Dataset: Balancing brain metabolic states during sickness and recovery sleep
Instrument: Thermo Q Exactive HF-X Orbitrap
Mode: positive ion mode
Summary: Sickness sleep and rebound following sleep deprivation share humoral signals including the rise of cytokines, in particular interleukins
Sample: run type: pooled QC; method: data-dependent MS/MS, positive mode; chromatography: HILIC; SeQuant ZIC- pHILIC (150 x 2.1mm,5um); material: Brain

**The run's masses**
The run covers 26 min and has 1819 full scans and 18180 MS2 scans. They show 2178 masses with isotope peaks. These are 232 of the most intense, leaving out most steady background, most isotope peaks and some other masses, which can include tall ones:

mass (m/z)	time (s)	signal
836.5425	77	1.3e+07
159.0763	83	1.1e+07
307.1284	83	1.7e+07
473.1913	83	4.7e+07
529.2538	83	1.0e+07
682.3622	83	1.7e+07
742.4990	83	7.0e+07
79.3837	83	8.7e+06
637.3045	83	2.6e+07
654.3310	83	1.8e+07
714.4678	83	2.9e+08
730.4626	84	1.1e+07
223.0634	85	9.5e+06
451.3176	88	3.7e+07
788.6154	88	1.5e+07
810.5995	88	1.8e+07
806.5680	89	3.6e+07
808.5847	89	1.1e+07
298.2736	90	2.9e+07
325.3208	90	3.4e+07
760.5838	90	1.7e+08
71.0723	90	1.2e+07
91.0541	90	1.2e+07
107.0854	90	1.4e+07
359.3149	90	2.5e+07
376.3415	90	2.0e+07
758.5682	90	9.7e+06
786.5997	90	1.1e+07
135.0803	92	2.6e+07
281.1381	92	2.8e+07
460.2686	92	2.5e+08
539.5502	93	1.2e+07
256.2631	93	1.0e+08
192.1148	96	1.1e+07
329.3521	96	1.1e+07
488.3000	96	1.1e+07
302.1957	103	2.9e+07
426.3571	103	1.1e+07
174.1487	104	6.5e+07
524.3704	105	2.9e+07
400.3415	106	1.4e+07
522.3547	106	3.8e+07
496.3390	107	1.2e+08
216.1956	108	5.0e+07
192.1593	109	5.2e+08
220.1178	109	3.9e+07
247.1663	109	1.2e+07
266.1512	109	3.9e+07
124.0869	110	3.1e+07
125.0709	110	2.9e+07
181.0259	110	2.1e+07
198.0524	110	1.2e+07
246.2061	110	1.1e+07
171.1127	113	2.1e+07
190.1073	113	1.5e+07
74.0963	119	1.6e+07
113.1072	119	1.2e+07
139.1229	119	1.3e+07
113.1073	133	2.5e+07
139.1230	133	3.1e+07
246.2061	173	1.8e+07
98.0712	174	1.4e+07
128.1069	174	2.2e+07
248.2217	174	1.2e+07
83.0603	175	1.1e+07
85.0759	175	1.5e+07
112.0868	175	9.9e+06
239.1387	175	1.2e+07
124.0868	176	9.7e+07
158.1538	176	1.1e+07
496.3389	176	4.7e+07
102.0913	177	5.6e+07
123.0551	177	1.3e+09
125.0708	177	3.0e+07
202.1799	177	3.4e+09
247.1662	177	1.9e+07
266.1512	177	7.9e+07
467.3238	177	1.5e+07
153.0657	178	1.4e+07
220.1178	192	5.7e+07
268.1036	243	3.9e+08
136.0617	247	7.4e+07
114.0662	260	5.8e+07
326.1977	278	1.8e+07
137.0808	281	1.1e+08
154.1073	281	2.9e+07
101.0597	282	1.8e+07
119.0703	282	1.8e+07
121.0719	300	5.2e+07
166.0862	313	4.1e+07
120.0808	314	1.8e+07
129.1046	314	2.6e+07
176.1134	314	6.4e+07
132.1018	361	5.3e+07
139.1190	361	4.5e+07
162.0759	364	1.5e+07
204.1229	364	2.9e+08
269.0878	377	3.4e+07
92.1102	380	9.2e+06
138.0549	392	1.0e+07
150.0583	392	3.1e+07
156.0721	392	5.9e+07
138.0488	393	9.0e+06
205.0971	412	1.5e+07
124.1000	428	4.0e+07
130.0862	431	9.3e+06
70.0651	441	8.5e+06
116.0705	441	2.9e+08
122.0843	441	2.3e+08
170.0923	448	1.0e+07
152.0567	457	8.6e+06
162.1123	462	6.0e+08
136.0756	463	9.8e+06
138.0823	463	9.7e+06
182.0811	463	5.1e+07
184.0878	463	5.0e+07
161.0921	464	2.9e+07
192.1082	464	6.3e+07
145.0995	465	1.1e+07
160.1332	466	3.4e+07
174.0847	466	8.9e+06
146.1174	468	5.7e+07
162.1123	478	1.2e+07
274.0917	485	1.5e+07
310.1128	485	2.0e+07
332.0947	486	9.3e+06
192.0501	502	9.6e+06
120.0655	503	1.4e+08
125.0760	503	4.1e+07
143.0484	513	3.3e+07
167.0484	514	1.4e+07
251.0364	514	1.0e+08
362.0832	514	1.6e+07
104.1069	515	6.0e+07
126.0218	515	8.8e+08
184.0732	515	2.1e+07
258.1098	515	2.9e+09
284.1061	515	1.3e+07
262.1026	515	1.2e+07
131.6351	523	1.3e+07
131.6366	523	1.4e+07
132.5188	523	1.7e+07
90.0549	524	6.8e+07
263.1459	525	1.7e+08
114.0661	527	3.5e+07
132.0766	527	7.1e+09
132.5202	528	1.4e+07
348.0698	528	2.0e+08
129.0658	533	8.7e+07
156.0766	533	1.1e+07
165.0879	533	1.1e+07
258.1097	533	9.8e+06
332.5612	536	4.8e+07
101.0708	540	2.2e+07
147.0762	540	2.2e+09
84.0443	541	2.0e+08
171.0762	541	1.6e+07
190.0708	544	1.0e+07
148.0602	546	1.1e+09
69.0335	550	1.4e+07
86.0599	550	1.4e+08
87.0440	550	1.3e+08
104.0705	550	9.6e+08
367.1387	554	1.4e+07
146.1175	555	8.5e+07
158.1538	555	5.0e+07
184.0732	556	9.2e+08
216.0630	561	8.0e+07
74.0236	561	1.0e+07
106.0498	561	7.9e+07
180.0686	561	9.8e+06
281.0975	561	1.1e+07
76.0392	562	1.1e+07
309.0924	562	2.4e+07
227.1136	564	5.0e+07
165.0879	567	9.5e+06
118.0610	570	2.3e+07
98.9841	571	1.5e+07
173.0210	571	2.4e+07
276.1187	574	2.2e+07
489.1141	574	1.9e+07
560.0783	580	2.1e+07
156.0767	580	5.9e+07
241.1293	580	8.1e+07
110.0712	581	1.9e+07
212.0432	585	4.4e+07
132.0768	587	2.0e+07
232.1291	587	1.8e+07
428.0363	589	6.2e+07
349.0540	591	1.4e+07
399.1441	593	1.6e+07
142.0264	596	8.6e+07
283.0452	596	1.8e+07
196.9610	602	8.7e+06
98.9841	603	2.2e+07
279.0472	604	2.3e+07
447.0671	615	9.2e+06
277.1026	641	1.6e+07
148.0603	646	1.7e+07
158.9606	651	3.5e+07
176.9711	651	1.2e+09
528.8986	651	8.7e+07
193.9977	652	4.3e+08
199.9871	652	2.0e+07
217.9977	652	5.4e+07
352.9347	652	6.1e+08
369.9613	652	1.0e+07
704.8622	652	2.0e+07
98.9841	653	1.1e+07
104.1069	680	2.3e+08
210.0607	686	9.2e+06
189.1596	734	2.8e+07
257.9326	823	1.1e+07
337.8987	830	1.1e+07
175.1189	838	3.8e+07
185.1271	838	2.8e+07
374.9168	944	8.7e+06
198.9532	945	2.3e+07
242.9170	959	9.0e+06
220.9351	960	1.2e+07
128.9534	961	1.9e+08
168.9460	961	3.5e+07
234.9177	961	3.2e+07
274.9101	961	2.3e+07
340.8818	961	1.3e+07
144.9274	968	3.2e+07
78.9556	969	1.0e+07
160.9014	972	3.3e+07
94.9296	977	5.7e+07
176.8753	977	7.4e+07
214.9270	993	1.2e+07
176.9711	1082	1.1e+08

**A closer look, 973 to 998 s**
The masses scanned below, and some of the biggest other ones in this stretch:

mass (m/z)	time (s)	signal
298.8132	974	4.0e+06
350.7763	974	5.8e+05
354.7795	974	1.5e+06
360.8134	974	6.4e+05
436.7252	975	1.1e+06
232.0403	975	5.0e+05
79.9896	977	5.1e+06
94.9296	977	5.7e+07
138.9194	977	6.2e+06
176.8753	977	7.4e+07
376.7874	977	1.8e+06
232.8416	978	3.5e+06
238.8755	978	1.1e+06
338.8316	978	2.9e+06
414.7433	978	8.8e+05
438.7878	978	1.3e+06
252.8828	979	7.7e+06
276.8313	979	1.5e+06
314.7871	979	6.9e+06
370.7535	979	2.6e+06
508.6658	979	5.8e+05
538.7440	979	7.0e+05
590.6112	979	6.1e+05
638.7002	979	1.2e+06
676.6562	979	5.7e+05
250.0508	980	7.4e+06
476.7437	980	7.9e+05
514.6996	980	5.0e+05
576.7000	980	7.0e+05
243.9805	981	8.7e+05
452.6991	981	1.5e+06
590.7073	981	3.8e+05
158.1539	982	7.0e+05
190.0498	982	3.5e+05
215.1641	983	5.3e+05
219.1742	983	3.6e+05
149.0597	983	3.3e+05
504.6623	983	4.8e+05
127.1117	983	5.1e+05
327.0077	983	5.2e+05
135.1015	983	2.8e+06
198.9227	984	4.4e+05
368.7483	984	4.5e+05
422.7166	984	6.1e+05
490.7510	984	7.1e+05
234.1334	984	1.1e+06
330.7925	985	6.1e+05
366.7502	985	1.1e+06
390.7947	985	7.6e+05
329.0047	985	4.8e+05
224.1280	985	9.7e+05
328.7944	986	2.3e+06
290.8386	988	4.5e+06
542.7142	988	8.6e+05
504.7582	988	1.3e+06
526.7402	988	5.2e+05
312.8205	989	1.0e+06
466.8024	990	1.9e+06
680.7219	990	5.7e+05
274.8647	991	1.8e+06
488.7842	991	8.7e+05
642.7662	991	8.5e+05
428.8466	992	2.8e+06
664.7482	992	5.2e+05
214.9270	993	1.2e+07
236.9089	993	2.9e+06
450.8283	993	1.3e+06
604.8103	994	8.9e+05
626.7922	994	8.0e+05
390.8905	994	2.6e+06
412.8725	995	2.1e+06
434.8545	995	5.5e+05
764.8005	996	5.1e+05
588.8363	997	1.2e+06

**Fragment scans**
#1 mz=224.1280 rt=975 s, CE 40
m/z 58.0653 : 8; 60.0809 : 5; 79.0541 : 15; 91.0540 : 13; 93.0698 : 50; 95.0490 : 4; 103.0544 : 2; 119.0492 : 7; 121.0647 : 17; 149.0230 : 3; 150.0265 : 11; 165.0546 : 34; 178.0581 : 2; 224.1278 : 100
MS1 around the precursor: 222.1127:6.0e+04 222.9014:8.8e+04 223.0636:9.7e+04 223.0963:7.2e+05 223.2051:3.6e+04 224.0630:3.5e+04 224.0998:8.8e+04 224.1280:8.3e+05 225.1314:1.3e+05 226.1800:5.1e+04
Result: Composition C12H18NO3+; not identified further.
Ranked candidates for C12H18NO3 [M]+: tyrosine betaine, C[N+](C)(C)C(Cc1ccc(O)cc1)C(=O)O, p=0.10; C[N+](C)(C)CC(OC(=O)O)c1ccccc1 (in silico), p=0.05; none of these, p=0.85
Annotated peaks: 224.1278 C12H18NO3+ (precursor); 165.0546 C9H9O3+; 121.0647 C8H9O+; 119.0492 C8H7O+; 103.0544 C8H7+; 95.0490 C6H7O+; 93.0698 C7H9+; 91.0540 C7H7+; 79.0541 C6H7+; 60.0809 C3H10N+; 58.0653 C3H8N+

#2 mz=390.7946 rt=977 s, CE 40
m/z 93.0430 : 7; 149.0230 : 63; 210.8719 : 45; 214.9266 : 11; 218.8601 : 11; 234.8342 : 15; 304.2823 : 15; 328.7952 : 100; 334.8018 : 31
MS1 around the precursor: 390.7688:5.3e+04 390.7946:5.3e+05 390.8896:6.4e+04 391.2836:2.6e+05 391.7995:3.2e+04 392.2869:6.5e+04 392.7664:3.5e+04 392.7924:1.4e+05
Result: Reads as inorganic or metal-containing ion.

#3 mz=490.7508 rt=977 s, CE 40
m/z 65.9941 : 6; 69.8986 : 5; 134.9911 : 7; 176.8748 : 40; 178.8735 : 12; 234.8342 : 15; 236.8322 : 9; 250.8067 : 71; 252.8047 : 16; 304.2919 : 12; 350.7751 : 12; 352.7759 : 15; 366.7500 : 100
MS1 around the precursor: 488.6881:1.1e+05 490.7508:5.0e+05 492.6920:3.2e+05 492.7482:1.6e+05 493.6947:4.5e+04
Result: Reads as inorganic or metal-containing ion.

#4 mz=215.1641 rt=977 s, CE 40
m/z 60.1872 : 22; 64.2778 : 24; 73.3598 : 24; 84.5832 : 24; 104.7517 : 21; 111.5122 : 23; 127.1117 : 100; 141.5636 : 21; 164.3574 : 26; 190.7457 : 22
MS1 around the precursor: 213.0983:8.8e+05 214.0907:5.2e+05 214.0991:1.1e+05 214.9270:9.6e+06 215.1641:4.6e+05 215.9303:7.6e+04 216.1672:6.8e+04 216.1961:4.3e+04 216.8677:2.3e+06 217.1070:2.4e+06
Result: Tentative composition C12H23O3+. This scan alone may not settle the call. Some main peaks are unassigned, so the spectrum may be mixed. The spectrum may be mixed.

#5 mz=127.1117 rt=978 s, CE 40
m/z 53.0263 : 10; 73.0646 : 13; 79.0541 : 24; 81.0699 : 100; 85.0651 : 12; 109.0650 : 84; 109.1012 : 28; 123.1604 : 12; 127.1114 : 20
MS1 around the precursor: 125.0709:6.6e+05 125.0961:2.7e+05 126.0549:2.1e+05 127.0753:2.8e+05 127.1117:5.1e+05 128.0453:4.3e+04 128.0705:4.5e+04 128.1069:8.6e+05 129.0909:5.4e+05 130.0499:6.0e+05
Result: Likely formula C8H14O ([M+H]+, ion C8H15O+).
Annotated peaks: 127.1114 C8H15O+ (precursor); 109.1012 C8H13+; 85.0651 C5H9O+; 81.0699 C6H9+; 79.0541 C6H7+; 73.0646 C4H9O+

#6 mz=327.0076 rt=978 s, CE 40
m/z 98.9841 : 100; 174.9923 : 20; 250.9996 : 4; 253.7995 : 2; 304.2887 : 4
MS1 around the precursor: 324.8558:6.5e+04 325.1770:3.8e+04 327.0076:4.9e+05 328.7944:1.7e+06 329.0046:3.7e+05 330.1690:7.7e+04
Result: Tentative composition C9H19Cl3O4P+.

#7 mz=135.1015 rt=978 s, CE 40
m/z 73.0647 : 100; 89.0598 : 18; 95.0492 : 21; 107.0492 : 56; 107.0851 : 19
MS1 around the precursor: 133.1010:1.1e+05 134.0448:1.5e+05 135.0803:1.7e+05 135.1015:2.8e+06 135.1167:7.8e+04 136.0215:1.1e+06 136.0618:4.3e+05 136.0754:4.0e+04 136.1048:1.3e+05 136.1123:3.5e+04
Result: Likely formula C6H14O3 ([M+H]+, ion C6H15O3+).
Ranked candidates for C6H14O3 [M+H]+: 2-(2-Ethoxyethoxy)ethanol, CCOCCOCCO, p=0.49; none of these, p=0.51
Annotated peaks: 89.0598 C4H9O2+; 73.0647 C4H9O+

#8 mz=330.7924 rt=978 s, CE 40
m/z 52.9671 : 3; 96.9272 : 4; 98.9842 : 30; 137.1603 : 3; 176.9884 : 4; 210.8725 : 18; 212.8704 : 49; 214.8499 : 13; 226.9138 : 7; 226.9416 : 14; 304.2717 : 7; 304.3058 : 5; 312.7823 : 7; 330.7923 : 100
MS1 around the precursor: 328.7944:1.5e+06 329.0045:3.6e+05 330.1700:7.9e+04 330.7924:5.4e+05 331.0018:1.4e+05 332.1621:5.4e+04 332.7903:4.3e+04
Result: Reads as inorganic or metal-containing ion.

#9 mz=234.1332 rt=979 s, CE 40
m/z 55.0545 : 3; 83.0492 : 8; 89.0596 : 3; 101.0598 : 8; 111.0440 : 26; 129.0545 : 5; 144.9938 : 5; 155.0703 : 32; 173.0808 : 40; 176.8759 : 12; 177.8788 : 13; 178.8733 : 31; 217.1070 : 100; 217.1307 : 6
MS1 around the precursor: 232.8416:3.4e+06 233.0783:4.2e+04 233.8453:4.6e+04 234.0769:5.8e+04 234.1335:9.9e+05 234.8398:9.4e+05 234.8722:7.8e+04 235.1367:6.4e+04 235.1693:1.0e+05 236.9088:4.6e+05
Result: Composition C10H20NO5+; not identified further.
Annotated peaks: 217.1070 C10H17O5+; 173.0808 C8H13O4+; 155.0703 C8H11O3+; 129.0545 C6H9O3+; 111.0440 C6H7O2+; 101.0598 C5H9O2+; 83.0492 C5H7O+

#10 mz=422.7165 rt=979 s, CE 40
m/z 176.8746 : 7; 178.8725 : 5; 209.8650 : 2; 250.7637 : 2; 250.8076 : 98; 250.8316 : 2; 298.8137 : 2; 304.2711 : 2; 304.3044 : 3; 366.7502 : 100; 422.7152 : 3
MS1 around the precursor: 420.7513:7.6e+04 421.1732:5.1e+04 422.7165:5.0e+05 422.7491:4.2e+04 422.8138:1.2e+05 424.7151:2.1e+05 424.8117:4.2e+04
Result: Reads as inorganic or metal-containing ion.

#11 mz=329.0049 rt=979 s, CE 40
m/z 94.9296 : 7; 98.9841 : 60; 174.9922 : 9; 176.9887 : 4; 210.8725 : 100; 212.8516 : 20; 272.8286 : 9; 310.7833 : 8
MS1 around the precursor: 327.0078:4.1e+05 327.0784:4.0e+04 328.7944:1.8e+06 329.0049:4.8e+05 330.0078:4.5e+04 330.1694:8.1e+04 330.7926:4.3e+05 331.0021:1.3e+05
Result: Tentative composition C9H19Cl3O4P+. The selected precursor is its M+2 isotope peak. The spectrum may be mixed.

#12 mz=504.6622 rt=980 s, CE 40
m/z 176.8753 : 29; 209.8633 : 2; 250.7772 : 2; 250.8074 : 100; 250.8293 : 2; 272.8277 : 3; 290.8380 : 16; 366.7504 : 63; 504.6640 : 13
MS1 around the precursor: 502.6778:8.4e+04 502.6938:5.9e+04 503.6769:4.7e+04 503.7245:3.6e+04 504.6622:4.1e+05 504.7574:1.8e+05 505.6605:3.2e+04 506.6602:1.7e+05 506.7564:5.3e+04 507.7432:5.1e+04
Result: Reads as inorganic or metal-containing ion.

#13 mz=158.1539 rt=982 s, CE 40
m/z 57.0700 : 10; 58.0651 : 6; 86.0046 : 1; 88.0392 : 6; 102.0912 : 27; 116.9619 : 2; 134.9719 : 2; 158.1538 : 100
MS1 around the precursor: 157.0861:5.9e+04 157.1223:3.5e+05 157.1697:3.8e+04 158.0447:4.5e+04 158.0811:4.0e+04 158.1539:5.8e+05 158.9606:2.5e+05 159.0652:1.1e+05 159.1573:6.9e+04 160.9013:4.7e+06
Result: Likely formula C9H19NO ([M+H]+, ion C9H20NO+).
Annotated peaks: 158.1538 C9H20NO+ (precursor); 102.0912 C5H12NO+; 58.0651 C3H8N+; 57.0700 C4H9+

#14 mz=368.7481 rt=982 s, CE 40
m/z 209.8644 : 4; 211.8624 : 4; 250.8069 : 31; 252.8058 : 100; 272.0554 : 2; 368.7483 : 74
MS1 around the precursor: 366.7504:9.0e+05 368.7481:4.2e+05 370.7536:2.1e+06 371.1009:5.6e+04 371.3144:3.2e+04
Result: Reads as inorganic or metal-containing ion.

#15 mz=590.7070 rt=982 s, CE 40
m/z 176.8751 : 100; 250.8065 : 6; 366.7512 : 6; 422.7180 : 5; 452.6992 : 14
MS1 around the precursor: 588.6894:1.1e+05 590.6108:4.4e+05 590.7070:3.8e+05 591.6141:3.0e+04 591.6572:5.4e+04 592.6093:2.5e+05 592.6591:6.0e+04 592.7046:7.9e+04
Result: Reads as inorganic or metal-containing ion. The spectrum may be mixed.

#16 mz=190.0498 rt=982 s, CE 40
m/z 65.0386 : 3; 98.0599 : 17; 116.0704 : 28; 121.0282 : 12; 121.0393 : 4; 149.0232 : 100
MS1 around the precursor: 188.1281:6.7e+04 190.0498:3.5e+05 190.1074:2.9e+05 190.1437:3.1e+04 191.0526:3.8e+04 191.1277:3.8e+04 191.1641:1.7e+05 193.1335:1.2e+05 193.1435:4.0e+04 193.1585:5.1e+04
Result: Tentative composition C10H8NO3+.
Annotated peaks: 149.0232 C8H5O3+; 121.0282 C7H5O2+

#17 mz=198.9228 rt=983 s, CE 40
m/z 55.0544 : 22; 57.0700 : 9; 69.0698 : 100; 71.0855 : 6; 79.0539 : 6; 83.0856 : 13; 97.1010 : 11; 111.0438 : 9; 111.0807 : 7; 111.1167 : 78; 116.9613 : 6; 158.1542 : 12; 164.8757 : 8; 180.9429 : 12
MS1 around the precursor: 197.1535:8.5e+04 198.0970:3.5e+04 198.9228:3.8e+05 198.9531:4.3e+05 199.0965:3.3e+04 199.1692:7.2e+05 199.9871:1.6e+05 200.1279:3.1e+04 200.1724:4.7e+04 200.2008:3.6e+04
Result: No confident match or formula. The spectrum may be mixed.

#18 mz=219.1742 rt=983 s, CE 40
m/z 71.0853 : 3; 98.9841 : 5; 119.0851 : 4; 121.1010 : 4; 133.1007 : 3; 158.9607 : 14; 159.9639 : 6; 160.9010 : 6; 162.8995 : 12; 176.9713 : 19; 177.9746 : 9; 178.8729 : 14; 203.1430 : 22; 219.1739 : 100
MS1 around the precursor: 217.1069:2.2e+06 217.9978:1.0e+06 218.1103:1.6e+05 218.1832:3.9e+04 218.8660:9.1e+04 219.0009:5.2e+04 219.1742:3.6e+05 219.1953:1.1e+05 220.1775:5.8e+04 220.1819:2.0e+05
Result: Tentative composition C15H23O+.

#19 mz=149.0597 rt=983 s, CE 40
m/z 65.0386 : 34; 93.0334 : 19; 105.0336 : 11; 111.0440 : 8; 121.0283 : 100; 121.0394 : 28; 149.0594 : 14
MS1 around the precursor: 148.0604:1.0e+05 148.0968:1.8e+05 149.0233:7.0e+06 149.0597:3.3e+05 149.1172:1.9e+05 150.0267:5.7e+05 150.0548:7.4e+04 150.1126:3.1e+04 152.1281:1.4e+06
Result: Composition C9H9O2+; not identified further.
Ranked candidates for C9H10O3 [M+H-H2O]+: Ethyl salicylate, CCOC(=O)c1ccccc1O, p=0.20; 2-Ethoxybenzoic acid, CCOc1ccccc1C(=O)O, p=0.03; none of these, p=0.77
Annotated peaks: 149.0594 C9H9O2+ (precursor); 121.0283 C7H5O2+; 111.0440 C6H7O2+; 105.0336 C7H5O+; 93.0334 C6H5O+; 65.0386 C5H5+

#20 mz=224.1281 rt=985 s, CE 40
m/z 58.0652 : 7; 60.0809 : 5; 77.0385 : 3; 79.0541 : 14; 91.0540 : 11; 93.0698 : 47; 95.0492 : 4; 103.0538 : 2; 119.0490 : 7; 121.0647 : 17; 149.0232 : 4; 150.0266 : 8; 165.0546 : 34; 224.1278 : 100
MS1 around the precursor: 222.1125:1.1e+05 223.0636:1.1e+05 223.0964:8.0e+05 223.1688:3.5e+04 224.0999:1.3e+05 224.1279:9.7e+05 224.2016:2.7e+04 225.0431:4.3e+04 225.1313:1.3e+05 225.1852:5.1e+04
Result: Composition C12H18NO3+; not identified further.
Ranked candidates for C12H18NO3 [M]+: tyrosine betaine, C[N+](C)(C)C(Cc1ccc(O)cc1)C(=O)O, p=0.10; C[N+](C)(C)CC(OC(=O)O)c1ccccc1 (in silico), p=0.05; none of these, p=0.85
Annotated peaks: 224.1278 C12H18NO3+ (precursor); 165.0546 C9H9O3+; 121.0647 C8H9O+; 119.0490 C8H7O+; 103.0538 C8H7+; 95.0492 C6H7O+; 93.0698 C7H9+; 91.0540 C7H7+; 79.0541 C6H7+; 77.0385 C6H5+; 60.0809 C3H10N+; 58.0652 C3H8N+

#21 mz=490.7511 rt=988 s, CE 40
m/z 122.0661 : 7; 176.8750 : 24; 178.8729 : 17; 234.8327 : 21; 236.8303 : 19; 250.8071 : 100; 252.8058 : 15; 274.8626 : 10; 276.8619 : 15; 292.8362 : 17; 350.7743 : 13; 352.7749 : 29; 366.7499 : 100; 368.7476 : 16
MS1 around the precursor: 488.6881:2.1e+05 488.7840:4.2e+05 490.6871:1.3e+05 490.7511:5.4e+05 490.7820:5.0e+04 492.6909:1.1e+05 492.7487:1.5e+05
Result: Reads as inorganic or metal-containing ion.

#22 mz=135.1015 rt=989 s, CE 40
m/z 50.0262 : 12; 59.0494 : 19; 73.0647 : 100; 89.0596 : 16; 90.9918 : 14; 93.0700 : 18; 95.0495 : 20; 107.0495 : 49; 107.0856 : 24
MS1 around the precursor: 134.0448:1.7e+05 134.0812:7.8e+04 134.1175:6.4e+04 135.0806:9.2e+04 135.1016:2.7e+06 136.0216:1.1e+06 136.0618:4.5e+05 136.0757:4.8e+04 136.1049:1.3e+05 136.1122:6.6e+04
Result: Composition C6H15O3+; not identified further. This scan alone may not settle the call.

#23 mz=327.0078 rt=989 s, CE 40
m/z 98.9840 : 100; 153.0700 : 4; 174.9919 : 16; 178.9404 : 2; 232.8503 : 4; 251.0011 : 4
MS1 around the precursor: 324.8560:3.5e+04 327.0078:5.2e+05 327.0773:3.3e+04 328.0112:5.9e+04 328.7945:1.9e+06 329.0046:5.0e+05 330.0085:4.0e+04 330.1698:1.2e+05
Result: Tentative composition C9H19Cl3O4P+.

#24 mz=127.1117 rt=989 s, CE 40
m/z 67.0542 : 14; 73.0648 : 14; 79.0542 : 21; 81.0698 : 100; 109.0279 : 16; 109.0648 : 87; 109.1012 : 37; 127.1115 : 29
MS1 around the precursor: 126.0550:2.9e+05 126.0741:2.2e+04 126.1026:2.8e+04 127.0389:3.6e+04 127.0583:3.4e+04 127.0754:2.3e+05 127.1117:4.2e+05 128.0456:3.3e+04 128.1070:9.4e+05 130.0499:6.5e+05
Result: Likely formula C8H14O ([M+H]+, ion C8H15O+).
Annotated peaks: 127.1115 C8H15O+ (precursor); 109.1012 C8H13+; 81.0698 C6H9+; 79.0542 C6H7+; 73.0648 C4H9O+; 67.0542 C5H7+

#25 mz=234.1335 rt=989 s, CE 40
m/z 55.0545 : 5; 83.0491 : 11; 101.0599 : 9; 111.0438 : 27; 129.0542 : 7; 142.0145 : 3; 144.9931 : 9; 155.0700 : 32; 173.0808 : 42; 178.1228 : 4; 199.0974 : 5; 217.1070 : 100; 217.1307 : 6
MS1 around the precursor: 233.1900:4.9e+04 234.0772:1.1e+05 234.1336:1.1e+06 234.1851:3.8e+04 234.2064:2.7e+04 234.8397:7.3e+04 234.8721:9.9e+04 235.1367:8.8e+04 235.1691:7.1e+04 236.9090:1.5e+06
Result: Composition C10H20NO5+; not identified further.
Annotated peaks: 217.1070 C10H17O5+; 173.0808 C8H13O4+; 155.0700 C8H11O3+; 129.0542 C6H9O3+; 111.0438 C6H7O2+; 101.0599 C5H9O2+; 83.0491 C5H7O+; 55.0545 C4H7+

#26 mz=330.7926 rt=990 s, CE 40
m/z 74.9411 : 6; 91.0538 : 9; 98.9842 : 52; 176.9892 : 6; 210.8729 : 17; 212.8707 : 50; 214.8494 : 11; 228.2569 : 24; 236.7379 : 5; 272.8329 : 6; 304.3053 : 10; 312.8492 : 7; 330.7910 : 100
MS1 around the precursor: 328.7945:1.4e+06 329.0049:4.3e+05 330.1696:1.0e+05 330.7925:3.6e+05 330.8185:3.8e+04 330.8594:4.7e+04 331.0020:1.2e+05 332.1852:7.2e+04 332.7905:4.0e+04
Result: Reads as inorganic or metal-containing ion.

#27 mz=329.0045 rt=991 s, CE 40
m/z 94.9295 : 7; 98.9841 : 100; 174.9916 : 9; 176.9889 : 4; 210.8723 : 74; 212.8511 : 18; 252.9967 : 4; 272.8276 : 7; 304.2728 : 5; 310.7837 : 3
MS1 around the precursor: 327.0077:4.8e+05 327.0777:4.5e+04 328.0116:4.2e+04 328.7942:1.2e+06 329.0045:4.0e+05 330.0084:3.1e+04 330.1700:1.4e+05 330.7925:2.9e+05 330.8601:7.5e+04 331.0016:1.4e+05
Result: Tentative composition C9H19Cl3O4P+. The selected precursor is its M+2 isotope peak. The spectrum may be mixed.

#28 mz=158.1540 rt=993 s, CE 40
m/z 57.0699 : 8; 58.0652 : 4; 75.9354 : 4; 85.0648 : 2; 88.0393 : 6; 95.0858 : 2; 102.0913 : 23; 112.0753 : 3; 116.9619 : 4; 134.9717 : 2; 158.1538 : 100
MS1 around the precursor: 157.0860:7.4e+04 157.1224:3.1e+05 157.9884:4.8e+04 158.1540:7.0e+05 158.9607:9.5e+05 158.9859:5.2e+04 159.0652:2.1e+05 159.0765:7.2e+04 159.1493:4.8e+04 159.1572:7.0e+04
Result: Likely formula C9H19NO ([M+H]+, ion C9H20NO+).
Annotated peaks: 158.1538 C9H20NO+ (precursor); 102.0913 C5H12NO+; 95.0858 C7H11+; 85.0648 C5H9O+; 58.0652 C3H8N+; 57.0699 C4H9+

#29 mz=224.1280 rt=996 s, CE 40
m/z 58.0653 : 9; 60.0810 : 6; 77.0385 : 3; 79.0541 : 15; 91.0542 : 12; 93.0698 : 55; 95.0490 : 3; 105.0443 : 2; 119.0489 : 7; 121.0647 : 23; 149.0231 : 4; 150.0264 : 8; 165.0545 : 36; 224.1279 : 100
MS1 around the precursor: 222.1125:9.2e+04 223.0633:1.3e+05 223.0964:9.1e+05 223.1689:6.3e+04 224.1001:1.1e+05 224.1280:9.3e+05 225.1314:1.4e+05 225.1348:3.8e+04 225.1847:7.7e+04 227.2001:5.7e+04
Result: Composition C12H18NO3+; not identified further.
Ranked candidates for C12H18NO3 [M]+: tyrosine betaine, C[N+](C)(C)C(Cc1ccc(O)cc1)C(=O)O, p=0.10; C[N+](C)(C)CC(OC(=O)O)c1ccccc1 (in silico), p=0.05; none of these, p=0.85
Annotated peaks: 224.1279 C12H18NO3+ (precursor); 165.0545 C9H9O3+; 121.0647 C8H9O+; 119.0489 C8H7O+; 95.0490 C6H7O+; 93.0698 C7H9+; 91.0542 C7H7+; 79.0541 C6H7+; 77.0385 C6H5+; 60.0810 C3H10N+; 58.0653 C3H8N+

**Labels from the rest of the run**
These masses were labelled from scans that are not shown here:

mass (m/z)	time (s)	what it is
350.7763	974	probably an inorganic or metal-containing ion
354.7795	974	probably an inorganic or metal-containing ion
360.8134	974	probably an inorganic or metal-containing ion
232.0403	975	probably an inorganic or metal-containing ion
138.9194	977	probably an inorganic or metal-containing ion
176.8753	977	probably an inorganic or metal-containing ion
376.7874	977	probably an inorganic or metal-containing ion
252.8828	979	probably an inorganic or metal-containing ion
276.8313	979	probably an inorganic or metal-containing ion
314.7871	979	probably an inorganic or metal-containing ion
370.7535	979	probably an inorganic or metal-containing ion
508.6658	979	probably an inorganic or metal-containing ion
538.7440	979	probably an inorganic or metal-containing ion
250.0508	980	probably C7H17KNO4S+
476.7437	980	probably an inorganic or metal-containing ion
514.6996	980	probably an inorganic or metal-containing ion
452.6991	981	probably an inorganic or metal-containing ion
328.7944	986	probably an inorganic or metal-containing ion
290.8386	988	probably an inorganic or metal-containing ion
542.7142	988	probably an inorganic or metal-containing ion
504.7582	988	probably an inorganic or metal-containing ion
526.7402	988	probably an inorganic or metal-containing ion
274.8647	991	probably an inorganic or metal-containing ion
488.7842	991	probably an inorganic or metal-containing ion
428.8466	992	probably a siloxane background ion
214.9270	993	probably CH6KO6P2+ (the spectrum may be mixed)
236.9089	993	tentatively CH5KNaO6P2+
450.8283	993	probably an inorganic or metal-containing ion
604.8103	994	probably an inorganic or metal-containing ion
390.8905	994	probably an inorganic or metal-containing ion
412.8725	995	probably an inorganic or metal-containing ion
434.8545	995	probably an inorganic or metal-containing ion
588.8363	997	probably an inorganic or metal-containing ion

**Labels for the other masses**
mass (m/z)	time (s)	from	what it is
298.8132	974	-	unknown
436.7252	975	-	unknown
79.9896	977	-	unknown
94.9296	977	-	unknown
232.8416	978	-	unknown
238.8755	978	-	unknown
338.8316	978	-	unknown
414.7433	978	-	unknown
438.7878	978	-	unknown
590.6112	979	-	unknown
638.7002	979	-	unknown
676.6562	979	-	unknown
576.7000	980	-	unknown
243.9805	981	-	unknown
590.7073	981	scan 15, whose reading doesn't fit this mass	unknown
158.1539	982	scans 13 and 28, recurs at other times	probably C9H19NO [M+H]+ (perhaps background, or a peak's tail)
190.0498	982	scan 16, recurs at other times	tentatively C10H8NO3+ (perhaps background, or a peak's tail)
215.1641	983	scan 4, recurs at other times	tentatively C12H23O3+ (the spectrum may be mixed) (perhaps background, or a peak's tail)
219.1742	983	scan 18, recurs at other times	tentatively C15H23O+ (perhaps background, or a peak's tail)
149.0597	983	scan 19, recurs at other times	C9H9O2+ (perhaps background, or a peak's tail)
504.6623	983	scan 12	probably an inorganic or metal-containing ion
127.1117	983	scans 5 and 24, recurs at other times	probably C8H14O [M+H]+ (perhaps background, or a peak's tail)
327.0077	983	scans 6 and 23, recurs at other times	tentatively C9H19Cl3O4P+ (perhaps background, or a peak's tail)
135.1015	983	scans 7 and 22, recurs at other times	probably C6H14O3 [M+H]+ (perhaps background, or a peak's tail)
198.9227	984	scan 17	unknown
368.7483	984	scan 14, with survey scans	probably an isotope peak of 366.7502
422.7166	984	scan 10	probably an inorganic or metal-containing ion
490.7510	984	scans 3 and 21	probably an inorganic or metal-containing ion
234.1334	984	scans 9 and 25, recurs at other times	C10H20NO5+ (perhaps background, or a peak's tail)
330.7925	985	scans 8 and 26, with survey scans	probably an isotope peak of 328.7944
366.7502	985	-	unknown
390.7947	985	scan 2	probably an inorganic or metal-containing ion
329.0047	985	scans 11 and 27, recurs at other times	perhaps an isotope peak of C9H19Cl3O4P+ (perhaps background, or a peak's tail)
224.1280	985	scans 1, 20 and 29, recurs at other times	C12H18NO3+ (perhaps background, or a peak's tail)
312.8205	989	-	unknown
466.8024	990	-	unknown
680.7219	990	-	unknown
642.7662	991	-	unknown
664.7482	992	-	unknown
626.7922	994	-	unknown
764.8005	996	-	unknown